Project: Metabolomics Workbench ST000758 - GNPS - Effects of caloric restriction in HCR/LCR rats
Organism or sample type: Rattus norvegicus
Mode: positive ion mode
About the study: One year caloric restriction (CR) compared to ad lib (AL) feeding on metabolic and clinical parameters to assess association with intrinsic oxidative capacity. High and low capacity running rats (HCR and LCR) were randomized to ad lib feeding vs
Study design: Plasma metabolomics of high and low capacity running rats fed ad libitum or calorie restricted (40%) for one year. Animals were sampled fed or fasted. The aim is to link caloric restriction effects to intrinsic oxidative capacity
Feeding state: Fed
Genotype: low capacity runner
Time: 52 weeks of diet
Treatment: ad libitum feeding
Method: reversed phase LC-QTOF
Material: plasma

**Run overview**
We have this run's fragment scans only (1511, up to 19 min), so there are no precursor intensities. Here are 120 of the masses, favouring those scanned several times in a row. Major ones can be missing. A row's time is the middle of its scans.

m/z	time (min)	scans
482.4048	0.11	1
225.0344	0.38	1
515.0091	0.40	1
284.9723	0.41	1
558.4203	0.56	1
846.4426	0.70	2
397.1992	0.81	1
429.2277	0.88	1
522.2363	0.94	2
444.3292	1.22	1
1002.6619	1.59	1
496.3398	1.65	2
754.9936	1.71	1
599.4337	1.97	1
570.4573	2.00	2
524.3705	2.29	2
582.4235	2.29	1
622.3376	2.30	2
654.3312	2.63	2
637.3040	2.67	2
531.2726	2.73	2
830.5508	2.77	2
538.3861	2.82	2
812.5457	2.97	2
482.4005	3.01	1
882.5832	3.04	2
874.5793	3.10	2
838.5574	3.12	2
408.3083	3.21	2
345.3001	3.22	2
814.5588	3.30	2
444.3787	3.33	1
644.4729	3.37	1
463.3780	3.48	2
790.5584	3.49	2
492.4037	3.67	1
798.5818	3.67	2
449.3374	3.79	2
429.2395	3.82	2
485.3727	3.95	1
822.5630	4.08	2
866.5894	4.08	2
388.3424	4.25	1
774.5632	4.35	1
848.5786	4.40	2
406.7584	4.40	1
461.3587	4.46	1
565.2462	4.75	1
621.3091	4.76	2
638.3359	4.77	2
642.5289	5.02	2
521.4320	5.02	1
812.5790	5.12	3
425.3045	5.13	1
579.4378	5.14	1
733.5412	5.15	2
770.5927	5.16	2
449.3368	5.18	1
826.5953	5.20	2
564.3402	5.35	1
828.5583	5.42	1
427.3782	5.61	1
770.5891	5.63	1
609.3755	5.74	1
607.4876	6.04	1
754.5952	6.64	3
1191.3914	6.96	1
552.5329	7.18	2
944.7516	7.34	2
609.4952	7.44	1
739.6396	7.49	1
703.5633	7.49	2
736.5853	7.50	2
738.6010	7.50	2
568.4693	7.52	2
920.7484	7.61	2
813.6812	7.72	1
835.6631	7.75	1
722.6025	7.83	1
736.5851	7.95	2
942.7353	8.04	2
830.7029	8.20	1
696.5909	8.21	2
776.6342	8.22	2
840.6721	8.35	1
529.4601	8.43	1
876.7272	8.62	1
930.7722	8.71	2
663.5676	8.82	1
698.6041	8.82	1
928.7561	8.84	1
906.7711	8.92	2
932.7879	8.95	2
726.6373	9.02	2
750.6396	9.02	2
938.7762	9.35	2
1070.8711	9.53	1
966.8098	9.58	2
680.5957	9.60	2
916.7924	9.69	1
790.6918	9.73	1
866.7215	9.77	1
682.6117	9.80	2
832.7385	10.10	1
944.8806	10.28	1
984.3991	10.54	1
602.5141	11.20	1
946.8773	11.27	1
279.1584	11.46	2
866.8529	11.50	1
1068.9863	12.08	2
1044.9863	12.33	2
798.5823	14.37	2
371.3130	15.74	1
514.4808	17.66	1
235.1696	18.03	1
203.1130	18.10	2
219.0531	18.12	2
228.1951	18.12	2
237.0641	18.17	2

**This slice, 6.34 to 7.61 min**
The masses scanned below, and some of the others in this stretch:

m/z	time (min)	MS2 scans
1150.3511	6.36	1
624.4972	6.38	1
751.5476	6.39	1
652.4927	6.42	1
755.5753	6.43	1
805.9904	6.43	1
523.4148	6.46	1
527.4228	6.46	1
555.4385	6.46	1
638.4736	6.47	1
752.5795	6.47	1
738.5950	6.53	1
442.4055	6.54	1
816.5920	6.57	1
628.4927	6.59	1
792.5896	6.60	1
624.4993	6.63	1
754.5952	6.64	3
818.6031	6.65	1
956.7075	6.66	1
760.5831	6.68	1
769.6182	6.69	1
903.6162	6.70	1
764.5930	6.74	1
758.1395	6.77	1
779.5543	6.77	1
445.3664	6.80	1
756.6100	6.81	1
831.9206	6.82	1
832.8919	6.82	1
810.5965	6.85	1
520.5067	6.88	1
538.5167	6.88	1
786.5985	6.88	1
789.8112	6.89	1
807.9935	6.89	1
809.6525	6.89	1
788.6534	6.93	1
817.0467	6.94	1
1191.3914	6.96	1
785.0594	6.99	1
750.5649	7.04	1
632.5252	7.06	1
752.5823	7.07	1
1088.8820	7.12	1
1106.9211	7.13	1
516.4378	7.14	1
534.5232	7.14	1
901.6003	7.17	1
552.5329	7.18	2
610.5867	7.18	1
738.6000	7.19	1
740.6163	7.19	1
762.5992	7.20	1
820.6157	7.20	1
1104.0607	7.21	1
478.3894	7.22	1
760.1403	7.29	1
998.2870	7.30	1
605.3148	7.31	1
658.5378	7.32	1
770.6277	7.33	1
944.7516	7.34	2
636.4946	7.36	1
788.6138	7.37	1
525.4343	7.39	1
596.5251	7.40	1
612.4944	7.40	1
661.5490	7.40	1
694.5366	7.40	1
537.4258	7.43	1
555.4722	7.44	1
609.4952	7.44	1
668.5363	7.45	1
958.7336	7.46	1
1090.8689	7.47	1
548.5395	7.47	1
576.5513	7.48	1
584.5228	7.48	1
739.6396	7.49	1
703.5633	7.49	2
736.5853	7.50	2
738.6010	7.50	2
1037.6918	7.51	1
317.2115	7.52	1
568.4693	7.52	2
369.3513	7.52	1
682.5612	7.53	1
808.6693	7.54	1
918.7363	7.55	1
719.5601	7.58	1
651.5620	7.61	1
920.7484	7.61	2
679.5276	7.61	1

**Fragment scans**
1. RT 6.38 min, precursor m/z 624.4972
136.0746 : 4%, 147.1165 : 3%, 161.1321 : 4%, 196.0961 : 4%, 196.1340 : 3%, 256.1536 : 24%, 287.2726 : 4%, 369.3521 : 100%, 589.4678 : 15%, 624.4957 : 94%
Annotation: Composition C40H66NO4+; not identified further. Class: Steroids and steroid derivatives.
Assigned peaks: 161.1321 C12H17+ | 196.0961 C10H14NO3+ | 256.1536 C13H22NO4+ | 369.3521 C27H45+ | 624.4957 precursor

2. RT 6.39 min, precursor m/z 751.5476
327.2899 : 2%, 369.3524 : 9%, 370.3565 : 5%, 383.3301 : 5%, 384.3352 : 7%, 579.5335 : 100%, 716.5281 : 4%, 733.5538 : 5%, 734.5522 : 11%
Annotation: Ion formula probably C40H80O10P+.
Assigned peaks: 369.3524 C27H45+ | 383.3301 C27H43O+ | 579.5335 C37H71O4+

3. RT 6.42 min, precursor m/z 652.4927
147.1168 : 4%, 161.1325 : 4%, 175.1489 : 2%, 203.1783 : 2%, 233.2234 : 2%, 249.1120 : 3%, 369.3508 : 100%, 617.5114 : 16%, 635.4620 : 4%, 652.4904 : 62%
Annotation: Likely formula C41H62O5 ([M+NH4]+, ion C41H66NO5+). Class: Steroids and steroid derivatives.
Assigned peaks: 147.1168 C11H15+ | 369.3508 C27H45+ | 652.4904 precursor

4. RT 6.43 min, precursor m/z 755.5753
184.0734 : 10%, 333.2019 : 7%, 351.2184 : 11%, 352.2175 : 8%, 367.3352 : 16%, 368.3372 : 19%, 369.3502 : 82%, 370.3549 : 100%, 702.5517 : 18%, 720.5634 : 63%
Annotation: Candidate ion formulas, none certain: C42H79N2O9+ 0.42.

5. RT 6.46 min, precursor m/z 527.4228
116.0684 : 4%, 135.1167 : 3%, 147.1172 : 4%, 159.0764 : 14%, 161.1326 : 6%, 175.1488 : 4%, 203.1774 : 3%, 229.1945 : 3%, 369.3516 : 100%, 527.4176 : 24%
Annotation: Ion formula probably C33H55N2O3+.
Assigned peaks: 147.1172 C11H15+ | 159.0764 C6H11N2O3+ | 161.1326 C12H17+ | 369.3516 C27H45+ | 527.4176 precursor

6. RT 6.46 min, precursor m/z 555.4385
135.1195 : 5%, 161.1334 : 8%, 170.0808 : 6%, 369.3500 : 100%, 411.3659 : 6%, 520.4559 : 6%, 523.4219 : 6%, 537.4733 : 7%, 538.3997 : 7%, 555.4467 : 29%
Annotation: Small ions: 161.1334 C12H17+.

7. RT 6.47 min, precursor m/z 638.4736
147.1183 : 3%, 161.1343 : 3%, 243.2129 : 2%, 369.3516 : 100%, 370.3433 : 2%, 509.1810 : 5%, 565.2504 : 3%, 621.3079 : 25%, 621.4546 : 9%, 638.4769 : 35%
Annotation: Likely formula C40H60O5 ([M+NH4]+, ion C40H64NO5+). Class: Steroids and steroid derivatives.
Assigned peaks: 369.3516 C27H45+ | 621.4546 C40H61O5+ (NH3 lost) | 638.4769 precursor

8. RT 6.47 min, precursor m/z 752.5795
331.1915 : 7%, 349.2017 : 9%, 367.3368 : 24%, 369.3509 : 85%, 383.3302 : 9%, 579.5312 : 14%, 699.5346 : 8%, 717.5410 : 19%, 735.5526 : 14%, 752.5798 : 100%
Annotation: Likely formula C47H74O6 ([M+NH4]+, ion C47H78NO6+). Class: Steroids and steroid derivatives.
Assigned peaks: 331.1915 C20H27O4+ | 349.2017 C20H29O5+ | 367.3368 C27H43+ | 369.3509 C27H45+ | 383.3302 C27H43O+ | 699.5346 C47H71O4+ (2 H2O + NH3 lost) | 735.5526 C47H75O6+ (NH3 lost) | 752.5798 precursor

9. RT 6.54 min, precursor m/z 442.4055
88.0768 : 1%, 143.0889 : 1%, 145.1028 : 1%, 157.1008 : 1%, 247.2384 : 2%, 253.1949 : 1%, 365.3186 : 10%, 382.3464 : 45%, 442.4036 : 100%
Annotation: Candidate ion formulas, none certain: C30H52NO+ 0.81. Top candidate: [M+H]+ of C30H51NO. If C30H52NO+: assigned product ions: 382.3464 C27H44N+, 365.3186 C27H41+.

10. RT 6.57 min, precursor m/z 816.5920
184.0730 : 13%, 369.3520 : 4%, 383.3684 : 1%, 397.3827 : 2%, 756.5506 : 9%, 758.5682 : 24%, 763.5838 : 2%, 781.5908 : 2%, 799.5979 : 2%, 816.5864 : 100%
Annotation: [M+H]+ of PC O-40:8, C48H82NO7P (rule-based lipid annotation). Sum composition; the individual chains are not resolved.
Assigned peaks: 184.0730 C5H15NO4P+ | 369.3520 C27H45+ | 383.3684 C28H47+ | 397.3827 C29H49+ | 756.5506 C46H77O6P+• | 816.5864 precursor

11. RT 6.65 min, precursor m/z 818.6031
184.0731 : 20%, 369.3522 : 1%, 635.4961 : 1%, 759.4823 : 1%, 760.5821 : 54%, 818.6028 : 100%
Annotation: Probably PC O-40:7, C48H84NO7P, as [M+H]+.
Assigned peaks: 184.0731 C5H15NO4P+ | 760.5821 C46H81O6P+• | 818.6028 precursor

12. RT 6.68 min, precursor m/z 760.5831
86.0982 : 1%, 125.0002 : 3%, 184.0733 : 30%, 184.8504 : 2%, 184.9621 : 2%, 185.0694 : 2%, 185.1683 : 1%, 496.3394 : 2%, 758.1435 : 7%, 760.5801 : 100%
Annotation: PC 34:1, C42H82NO8P, [M+H]+; phosphatidylcholine by its class-specific fragments. Only the total of carbons and double bonds is known.
Assigned peaks: 125.0002 C2H6O4P+ | 184.0733 C5H15NO4P+ | 496.3394 C24H51NO7P+ | 760.5801 precursor

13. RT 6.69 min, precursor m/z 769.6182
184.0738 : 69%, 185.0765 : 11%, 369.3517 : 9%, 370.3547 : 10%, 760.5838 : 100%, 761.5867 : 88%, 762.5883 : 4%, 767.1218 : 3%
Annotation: Level 4: C44H86N2O6P+.
Assigned peaks: 184.0738 C5H15NO4P+ | 369.3517 C27H45+

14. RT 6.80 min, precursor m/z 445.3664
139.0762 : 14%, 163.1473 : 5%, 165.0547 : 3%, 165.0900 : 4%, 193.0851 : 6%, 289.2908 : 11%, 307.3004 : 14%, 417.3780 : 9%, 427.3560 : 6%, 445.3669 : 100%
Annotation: Composition C29H49O3+; not identified further.
Assigned peaks: 139.0762 C8H11O2+ | 163.1473 C12H19+ | 165.0547 C9H9O3+ | 193.0851 C11H13O3+ | 289.2908 C21H37+ | 307.3004 C21H39O+ | 427.3560 C29H47O2+ (H2O lost) | 445.3669 precursor

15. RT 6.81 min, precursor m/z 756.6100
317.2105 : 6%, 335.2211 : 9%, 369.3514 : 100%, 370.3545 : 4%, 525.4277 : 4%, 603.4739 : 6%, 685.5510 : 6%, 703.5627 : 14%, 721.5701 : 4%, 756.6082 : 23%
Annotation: [M+NH4]+ of C47H78O6; best candidate, uncertain: CCCCCC(O)C=CC1C(O)CC(O)C1CC(=O)CCCCC(=O)OC1CCC2(C)C(=CCC3C2CCC2(C)C(C(C)CCCC(C)C)CCC32)C1. Class: Steroids and steroid derivatives.
Assigned peaks: 317.2105 C20H29O3+ | 335.2211 C20H31O4+ | 369.3514 C27H45+ | 703.5627 C47H75O4+ (2 H2O + NH3 lost) | 756.6082 precursor
Ranked candidates for C47H78O6 [M+NH4]+: CCCCCC(O)C=CC1C(O)CC(O)C1CC(=O)CCCCC(=O)OC1CCC2(C)C(=CCC3C2CCC2(C)C(C(C)CCCC(C)C)CCC32)C1 (0.56) | CCCCCC(O)C=CC1OC(O)CC(O)C1CC=CCCCC(=O)OC1CCC2(C)C(=CCC3C2CCC2(C)C(C(C)CCCC(C)C)CCC32)C1 (0.25) | other (0.19)

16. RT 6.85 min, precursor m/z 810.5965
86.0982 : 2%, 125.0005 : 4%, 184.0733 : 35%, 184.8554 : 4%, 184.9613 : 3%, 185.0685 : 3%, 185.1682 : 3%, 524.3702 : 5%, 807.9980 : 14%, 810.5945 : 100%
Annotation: Level 3: PC 38:4 | C46H84NO8P | [M+H]+.
Assigned peaks: 125.0005 C2H6O4P+ | 184.0733 C5H15NO4P+ | 524.3702 C26H55NO7P+ | 810.5945 precursor

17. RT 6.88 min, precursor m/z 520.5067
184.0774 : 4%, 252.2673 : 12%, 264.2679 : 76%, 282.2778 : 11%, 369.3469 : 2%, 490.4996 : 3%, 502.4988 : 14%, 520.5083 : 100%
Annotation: Composition C34H66NO2+; not identified further.
Assigned peaks: 252.2673 C17H34N+ | 264.2679 C18H34N+ | 282.2778 C18H36NO+ | 502.4988 C34H64NO+ (H2O lost) | 520.5083 precursor

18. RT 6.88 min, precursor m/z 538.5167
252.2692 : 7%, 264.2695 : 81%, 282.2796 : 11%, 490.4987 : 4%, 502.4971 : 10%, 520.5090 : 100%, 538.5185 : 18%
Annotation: ceramide; Cer 18:1;O2/16:0; C34H67NO3; [M+H]+.
Assigned peaks: 252.2692 C17H34N+ | 264.2695 C18H34N+ | 282.2796 C18H36NO+ | 502.4971 C34H64NO+ (2 H2O lost) | 520.5090 C34H66NO2+ (H2O lost) | 538.5185 precursor

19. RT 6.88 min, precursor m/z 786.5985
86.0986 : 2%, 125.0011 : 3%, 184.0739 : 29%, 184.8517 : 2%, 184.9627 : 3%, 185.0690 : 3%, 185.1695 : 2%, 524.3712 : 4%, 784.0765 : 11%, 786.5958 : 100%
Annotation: PC 36:2, C44H84NO8P, [M+H]+; phosphatidylcholine by its class-specific fragments.
Assigned peaks: 125.0011 C2H6O4P+ | 184.0739 C5H15NO4P+ | 185.0690 C8H11NO4+• | 524.3712 C26H55NO7P+ | 786.5958 precursor

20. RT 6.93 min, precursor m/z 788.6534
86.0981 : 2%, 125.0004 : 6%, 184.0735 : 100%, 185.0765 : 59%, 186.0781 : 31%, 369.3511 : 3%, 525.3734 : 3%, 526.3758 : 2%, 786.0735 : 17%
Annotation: ether phosphatidylcholine; PC O-37:1; C45H90NO7P; [M+H]+.
Assigned peaks: 125.0004 C2H6O4P+ | 184.0735 C5H15NO4P+

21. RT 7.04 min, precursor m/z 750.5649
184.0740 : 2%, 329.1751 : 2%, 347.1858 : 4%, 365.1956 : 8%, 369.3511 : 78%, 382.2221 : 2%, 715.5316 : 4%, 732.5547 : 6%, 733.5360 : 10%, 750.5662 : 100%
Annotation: Formula C40H80NO9P ([M+H]+), rings plus double bonds: 2. No structure assigned.
Assigned peaks: 365.1956 C20H29O6+ | 369.3511 C27H45+ | 715.5316 C40H76O8P+ (H2O + NH3 lost) | 732.5547 C40H79NO8P+ (H2O lost) | 733.5360 C40H78O9P+ (NH3 lost) | 750.5662 precursor

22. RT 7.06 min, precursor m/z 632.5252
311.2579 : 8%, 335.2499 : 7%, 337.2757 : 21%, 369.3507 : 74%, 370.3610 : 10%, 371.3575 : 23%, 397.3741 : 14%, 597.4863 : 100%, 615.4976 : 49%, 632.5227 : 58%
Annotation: Likely formula C39H66O5 ([M+NH4]+, ion C39H70NO5+).
Assigned peaks: 311.2579 C19H35O3+ | 337.2757 C21H37O3+ | 369.3507 C27H45+ | 370.3610 C27H46+• | 597.4863 C39H65O4+ (H2O + NH3 lost) | 615.4976 C39H67O5+ (NH3 lost) | 632.5227 precursor

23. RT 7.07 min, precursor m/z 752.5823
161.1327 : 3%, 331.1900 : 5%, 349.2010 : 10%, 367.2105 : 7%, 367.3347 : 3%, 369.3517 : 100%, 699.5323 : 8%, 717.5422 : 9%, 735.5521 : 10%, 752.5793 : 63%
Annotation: Likely formula C47H74O6 ([M+NH4]+, ion C47H78NO6+). Class: Steroids and steroid derivatives.
Assigned peaks: 331.1900 C20H27O4+ | 349.2010 C20H29O5+ | 367.2105 C20H31O6+ | 369.3517 C27H45+ | 699.5323 C47H71O4+ (2 H2O + NH3 lost) | 717.5422 C47H73O5+ (H2O + NH3 lost) | 735.5521 C47H75O6+ (NH3 lost) | 752.5793 precursor

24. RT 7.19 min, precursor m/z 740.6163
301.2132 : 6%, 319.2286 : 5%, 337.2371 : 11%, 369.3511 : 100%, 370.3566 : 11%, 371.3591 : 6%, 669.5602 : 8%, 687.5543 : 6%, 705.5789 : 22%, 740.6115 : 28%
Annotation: Likely formula C47H78O5 ([M+NH4]+, ion C47H82NO5+).
Assigned peaks: 319.2286 C20H31O3+ | 337.2371 C20H33O4+ | 369.3511 C27H45+ | 669.5602 C47H73O2+ | 705.5789 C47H77O4+ (H2O + NH3 lost) | 740.6115 precursor

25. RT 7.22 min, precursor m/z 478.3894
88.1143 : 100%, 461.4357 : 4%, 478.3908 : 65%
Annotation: Ion formula probably C29H52NO4+. Some main peaks are unassigned, so the spectrum may be mixed.

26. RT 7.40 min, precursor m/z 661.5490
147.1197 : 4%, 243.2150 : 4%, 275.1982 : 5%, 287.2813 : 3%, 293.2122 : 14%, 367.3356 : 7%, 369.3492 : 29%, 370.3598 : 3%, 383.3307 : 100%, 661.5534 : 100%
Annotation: Candidate ion formulas, none certain: C40H73N2O5+ 0.15.

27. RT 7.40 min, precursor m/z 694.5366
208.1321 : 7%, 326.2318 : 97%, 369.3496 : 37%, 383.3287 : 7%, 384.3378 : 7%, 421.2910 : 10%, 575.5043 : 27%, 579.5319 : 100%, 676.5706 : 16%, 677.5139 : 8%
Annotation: Ion formula probably C37H77NO8P+.
Assigned peaks: 208.1321 C12H18NO2+ | 326.2318 C18H32NO4+ | 369.3496 C27H45+ | 677.5139 C37H74O8P+ (NH3 lost)

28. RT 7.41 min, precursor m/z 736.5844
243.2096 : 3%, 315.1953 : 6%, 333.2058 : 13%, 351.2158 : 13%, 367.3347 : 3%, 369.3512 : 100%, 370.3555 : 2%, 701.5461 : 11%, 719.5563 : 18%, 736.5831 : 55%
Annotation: Likely formula C47H74O5 ([M+NH4]+, ion C47H78NO5+). Class: Steroids and steroid derivatives.
Assigned peaks: 315.1953 C20H27O3+ | 333.2058 C20H29O4+ | 351.2158 C20H31O5+ | 369.3512 C27H45+ | 736.5831 precursor

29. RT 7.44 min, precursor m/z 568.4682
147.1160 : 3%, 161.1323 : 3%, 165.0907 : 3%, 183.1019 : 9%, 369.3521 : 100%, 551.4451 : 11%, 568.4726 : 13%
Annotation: Likely formula C37H58O3 ([M+NH4]+, ion C37H62NO3+). Class: Steroids and steroid derivatives.
Assigned peaks: 183.1019 C10H15O3+ | 369.3521 C27H45+ | 551.4451 C37H59O3+ (NH3 lost) | 568.4726 precursor

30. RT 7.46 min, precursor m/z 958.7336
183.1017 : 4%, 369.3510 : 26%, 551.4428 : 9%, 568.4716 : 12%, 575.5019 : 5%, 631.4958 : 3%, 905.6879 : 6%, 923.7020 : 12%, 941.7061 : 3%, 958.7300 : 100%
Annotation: Losses from the precursor: NH3 to 941.7061, H2O + NH3 to 923.7020.

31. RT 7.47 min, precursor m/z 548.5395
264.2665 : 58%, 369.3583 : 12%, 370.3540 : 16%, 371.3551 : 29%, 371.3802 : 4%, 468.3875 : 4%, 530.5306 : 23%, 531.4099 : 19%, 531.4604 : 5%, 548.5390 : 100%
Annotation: The fragments point to ceramide: Cer 18:1;O2/18:0, C36H71NO3, [M+H-H2O]+. Double-bond positions are not determined.
Assigned peaks: 530.5306 C36H68NO+ (H2O lost) | 548.5390 precursor

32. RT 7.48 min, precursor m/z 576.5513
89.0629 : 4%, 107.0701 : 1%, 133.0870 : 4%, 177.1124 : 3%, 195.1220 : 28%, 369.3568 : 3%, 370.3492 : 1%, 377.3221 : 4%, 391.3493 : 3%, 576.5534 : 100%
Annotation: Ion formula probably C34H74NO5+. A better scan would help confirm this.
Assigned peaks: 107.0701 C4H11O3+ | 195.1220 C8H19O5+ | 576.5534 precursor
Ranked candidates for C34H70O5 [M+NH4]+: CCCCCCCCCCCCCCCCCCCCCCCCCCOCCOCCOCCOCCO (in silico) (0.10) | CCCCCCCCCCCCCOCCOCCOCCOCCOCCCCCCCCCCCCC (0.04) | other (0.86)

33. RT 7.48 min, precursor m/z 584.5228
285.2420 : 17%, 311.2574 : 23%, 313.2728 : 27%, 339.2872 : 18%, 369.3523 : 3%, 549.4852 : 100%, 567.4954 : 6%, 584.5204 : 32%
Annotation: Lipid: DG 32:1 (C35H66O5, [M+NH4]+).
Assigned peaks: 285.2420 C17H33O3+ | 311.2574 C19H35O3+ | 313.2728 C19H37O3+ | 549.4852 C35H65O4+ (H2O + NH3 lost) | 567.4954 C35H67O5+ (NH3 lost) | 584.5204 precursor

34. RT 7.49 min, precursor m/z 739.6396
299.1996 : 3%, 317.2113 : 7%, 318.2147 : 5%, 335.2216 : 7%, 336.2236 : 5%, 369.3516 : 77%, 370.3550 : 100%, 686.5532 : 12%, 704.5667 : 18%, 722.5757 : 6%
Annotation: Ion formula probably C52H83O2+. Some main peaks are unassigned, so the spectrum may be mixed.

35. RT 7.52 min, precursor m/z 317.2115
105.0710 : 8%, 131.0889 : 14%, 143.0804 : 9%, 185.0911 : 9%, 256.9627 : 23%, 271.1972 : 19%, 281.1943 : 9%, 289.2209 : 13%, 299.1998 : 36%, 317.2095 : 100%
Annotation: Composition C20H29O3+; not identified further.

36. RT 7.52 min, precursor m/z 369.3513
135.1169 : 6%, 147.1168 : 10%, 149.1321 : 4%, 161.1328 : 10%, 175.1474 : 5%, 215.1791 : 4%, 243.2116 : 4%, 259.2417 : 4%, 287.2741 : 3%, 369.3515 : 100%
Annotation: Composition C27H45+; not identified further. May be an in-source fragment.
Assigned peaks: 135.1169 C10H15+ | 147.1168 C11H15+ | 149.1321 C11H17+ | 161.1328 C12H17+ | 175.1474 C13H19+ | 215.1791 C16H23+ | 243.2116 C18H27+ | 259.2417 C19H31+ | 287.2741 C21H35+ (C6H10 lost) | 369.3515 precursor

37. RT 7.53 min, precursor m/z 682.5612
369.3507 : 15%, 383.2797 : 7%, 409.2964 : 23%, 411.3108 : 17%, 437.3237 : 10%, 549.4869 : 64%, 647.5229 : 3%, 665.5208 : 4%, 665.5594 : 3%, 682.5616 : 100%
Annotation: Ion formula probably C40H76NO7+.
Assigned peaks: 369.3507 C27H45+ | 383.2797 C22H39O5+ | 409.2964 C24H41O5+ | 411.3108 C24H43O5+ | 437.3237 C26H45O5+ | 549.4869 C35H65O4+ | 647.5229 C40H71O6+ (H2O + NH3 lost) | 682.5616 precursor

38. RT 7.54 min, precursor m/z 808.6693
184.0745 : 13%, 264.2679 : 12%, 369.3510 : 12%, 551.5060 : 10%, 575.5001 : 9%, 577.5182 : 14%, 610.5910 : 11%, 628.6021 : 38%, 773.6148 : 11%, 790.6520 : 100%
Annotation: Tentatively the lipid HexCer 42:2;O3 (C48H91NO9, [M+H-H2O]+).
Assigned peaks: 264.2679 C18H34N+ | 369.3510 C27H45+ | 551.5060 C35H67O4+ | 577.5182 C37H69O4+ | 610.5910 C42H76NO+ | 628.6021 C42H78NO2+ | 790.6520 C48H88NO7+ (H2O lost)

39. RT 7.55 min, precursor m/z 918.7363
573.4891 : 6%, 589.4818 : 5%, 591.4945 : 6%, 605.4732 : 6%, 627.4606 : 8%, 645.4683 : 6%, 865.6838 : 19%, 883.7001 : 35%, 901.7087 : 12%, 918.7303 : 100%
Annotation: Losses from the precursor: NH3 to 901.7087, H2O + NH3 to 883.7001.

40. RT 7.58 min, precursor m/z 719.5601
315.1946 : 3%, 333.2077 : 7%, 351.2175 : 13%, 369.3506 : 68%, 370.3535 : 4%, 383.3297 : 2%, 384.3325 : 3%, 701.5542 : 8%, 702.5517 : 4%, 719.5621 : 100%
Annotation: Appears at about the same time as scan 28, and together they fit one molecule, C47H74O5, as [M+NH4]+ there and [M+H]+ here. Tentatively the lipid CE 20:5;O3 (C47H74O5, [M+H]+).
Assigned peaks: 333.2077 C20H29O4+ | 351.2175 C20H31O5+ | 369.3506 C27H45+ | 701.5542 C47H73O4+ (H2O lost) | 719.5621 precursor

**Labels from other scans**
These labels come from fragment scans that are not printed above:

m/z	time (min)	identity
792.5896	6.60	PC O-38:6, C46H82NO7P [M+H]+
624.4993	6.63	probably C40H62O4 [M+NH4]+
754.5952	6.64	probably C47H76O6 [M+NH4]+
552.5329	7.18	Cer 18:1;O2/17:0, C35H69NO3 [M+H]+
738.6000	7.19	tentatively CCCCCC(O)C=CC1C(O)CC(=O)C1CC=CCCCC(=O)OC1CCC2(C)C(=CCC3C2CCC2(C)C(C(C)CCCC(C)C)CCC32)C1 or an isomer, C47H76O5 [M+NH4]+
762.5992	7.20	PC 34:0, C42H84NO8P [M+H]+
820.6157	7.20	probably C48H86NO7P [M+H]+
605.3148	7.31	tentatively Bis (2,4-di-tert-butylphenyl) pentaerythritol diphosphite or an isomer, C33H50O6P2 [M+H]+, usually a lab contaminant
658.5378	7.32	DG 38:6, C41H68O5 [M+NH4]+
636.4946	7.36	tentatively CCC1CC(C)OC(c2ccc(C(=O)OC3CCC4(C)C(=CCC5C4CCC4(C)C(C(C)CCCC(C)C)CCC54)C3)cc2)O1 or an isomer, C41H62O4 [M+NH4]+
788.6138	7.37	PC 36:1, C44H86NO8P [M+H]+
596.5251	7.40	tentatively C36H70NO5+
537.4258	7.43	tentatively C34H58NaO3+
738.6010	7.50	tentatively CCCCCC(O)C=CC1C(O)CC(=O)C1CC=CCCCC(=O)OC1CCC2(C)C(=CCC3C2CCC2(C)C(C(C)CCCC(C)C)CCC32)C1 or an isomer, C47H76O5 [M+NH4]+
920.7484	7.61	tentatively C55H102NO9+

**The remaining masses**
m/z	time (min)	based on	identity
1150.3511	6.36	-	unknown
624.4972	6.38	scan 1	C40H66NO4+
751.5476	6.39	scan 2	tentatively C40H80O10P+
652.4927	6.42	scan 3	probably C41H62O5 [M+NH4]+
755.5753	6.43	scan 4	unknown
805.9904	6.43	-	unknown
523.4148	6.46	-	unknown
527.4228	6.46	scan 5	tentatively C33H55N2O3+
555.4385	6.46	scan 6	unknown
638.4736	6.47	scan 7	probably C40H60O5 [M+NH4]+
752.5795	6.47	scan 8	probably C47H74O6 [M+NH4]+
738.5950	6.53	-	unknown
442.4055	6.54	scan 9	unknown
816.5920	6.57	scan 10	PC O-40:8, C48H82NO7P [M+H]+
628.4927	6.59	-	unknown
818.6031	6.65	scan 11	likely PC O-40:7, C48H84NO7P [M+H]+
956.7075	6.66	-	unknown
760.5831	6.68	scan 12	PC 34:1, C42H82NO8P [M+H]+
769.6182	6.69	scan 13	C44H86N2O6P+
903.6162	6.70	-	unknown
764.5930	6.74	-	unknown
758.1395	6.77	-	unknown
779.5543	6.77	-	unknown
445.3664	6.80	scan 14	C29H49O3+
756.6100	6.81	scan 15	tentatively CCCCCC(O)C=CC1C(O)CC(O)C1CC(=O)CCCCC(=O)OC1CCC2(C)C(=CCC3C2CCC2(C)C(C(C)CCCC(C)C)CCC32)C1, C47H78O6 [M+NH4]+
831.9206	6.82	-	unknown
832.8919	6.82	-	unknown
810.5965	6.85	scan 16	PC 38:4, C46H84NO8P [M+H]+
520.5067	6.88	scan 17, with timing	probably [M+H-H2O]+ of the molecule that gives 538.5167 (Cer 18:1;O2/16:0)
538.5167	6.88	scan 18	Cer 18:1;O2/16:0, C34H67NO3 [M+H]+
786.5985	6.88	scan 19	PC 36:2, C44H84NO8P [M+H]+
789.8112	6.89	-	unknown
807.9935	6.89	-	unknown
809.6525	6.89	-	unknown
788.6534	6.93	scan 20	PC O-37:1, C45H90NO7P [M+H]+
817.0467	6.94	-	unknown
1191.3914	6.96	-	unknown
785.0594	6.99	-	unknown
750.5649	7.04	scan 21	probably C40H80NO9P [M+H]+
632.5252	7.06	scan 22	probably C39H66O5 [M+NH4]+
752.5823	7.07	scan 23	probably C47H74O6 [M+NH4]+
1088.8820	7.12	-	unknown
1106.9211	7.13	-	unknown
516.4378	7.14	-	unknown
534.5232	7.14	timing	probably [M+H-H2O]+ of the molecule that gives 552.5329 (Cer 18:1;O2/17:0)
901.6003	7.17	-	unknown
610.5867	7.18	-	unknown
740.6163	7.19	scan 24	probably C47H78O5 [M+NH4]+
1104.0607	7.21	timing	probably [2M+H]+ of the molecule that gives 552.5329 (Cer 18:1;O2/17:0)
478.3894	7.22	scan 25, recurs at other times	tentatively C29H52NO4+ (the spectrum may be mixed) (perhaps background, or a peak's tail)
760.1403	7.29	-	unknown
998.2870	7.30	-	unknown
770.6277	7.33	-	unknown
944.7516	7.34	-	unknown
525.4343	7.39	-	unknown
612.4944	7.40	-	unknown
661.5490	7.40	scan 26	unknown
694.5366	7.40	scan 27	tentatively C37H77NO8P+
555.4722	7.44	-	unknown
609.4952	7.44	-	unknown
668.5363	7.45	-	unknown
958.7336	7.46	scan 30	unknown
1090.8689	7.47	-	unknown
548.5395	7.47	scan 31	Cer 18:1;O2/18:0, C36H71NO3 [M+H-H2O]+
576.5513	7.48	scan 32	tentatively C34H74NO5+
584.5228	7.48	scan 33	DG 32:1, C35H66O5 [M+NH4]+
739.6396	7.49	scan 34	tentatively C52H83O2+ (the spectrum may be mixed)
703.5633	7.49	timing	probably [M+H-H2O]+ of the molecule that gives 738.6010 (C47H76O5)
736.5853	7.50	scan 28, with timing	probably [M+NH4]+ of the molecule that gives 719.5601 (tentatively CE 20:5;O3)
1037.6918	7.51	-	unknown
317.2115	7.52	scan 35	probably C20H29O3+
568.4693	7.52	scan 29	probably C37H58O3 [M+NH4]+
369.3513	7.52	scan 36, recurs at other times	C27H45+ (perhaps background, or a peak's tail)
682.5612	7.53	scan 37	tentatively C40H76NO7+
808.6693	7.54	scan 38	tentatively HexCer 42:2;O3, C48H91NO9 [M+H-H2O]+
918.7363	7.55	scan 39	unknown
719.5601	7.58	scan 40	tentatively CE 20:5;O3, C47H74O5 [M+H]+
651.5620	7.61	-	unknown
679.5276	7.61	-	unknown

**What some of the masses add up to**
- At 6.88 min, 2 masses probably come from one molecule, Cer 18:1;O2/16:0 (C34H67NO3): 538.5167 [M+H]+ and 520.5067 [M+H-H2O]+.
- At 7.18 min, 3 masses probably come from one molecule, Cer 18:1;O2/17:0 (C35H69NO3): 552.5329 [M+H]+, 534.5232 [M+H-H2O]+ and 1104.0607 [2M+H]+.
- At 7.50 min, 2 masses probably come from one molecule, tentatively CCCCCC(O)C=CC1C(O)CC(=O)C1CC=CCCCC(=O)OC1CCC2(C)C(=CCC3C2CCC2(C)C(C(C)CCCC(C)C)CCC32)C1 or an isomer (C47H76O5): 738.6010 [M+NH4]+ and 703.5633 [M+H-H2O]+.
- At 7.58 min, 2 masses probably come from one molecule, tentatively CE 20:5;O3 (C47H74O5): 719.5601 [M+H]+ and 736.5853 [M+NH4]+.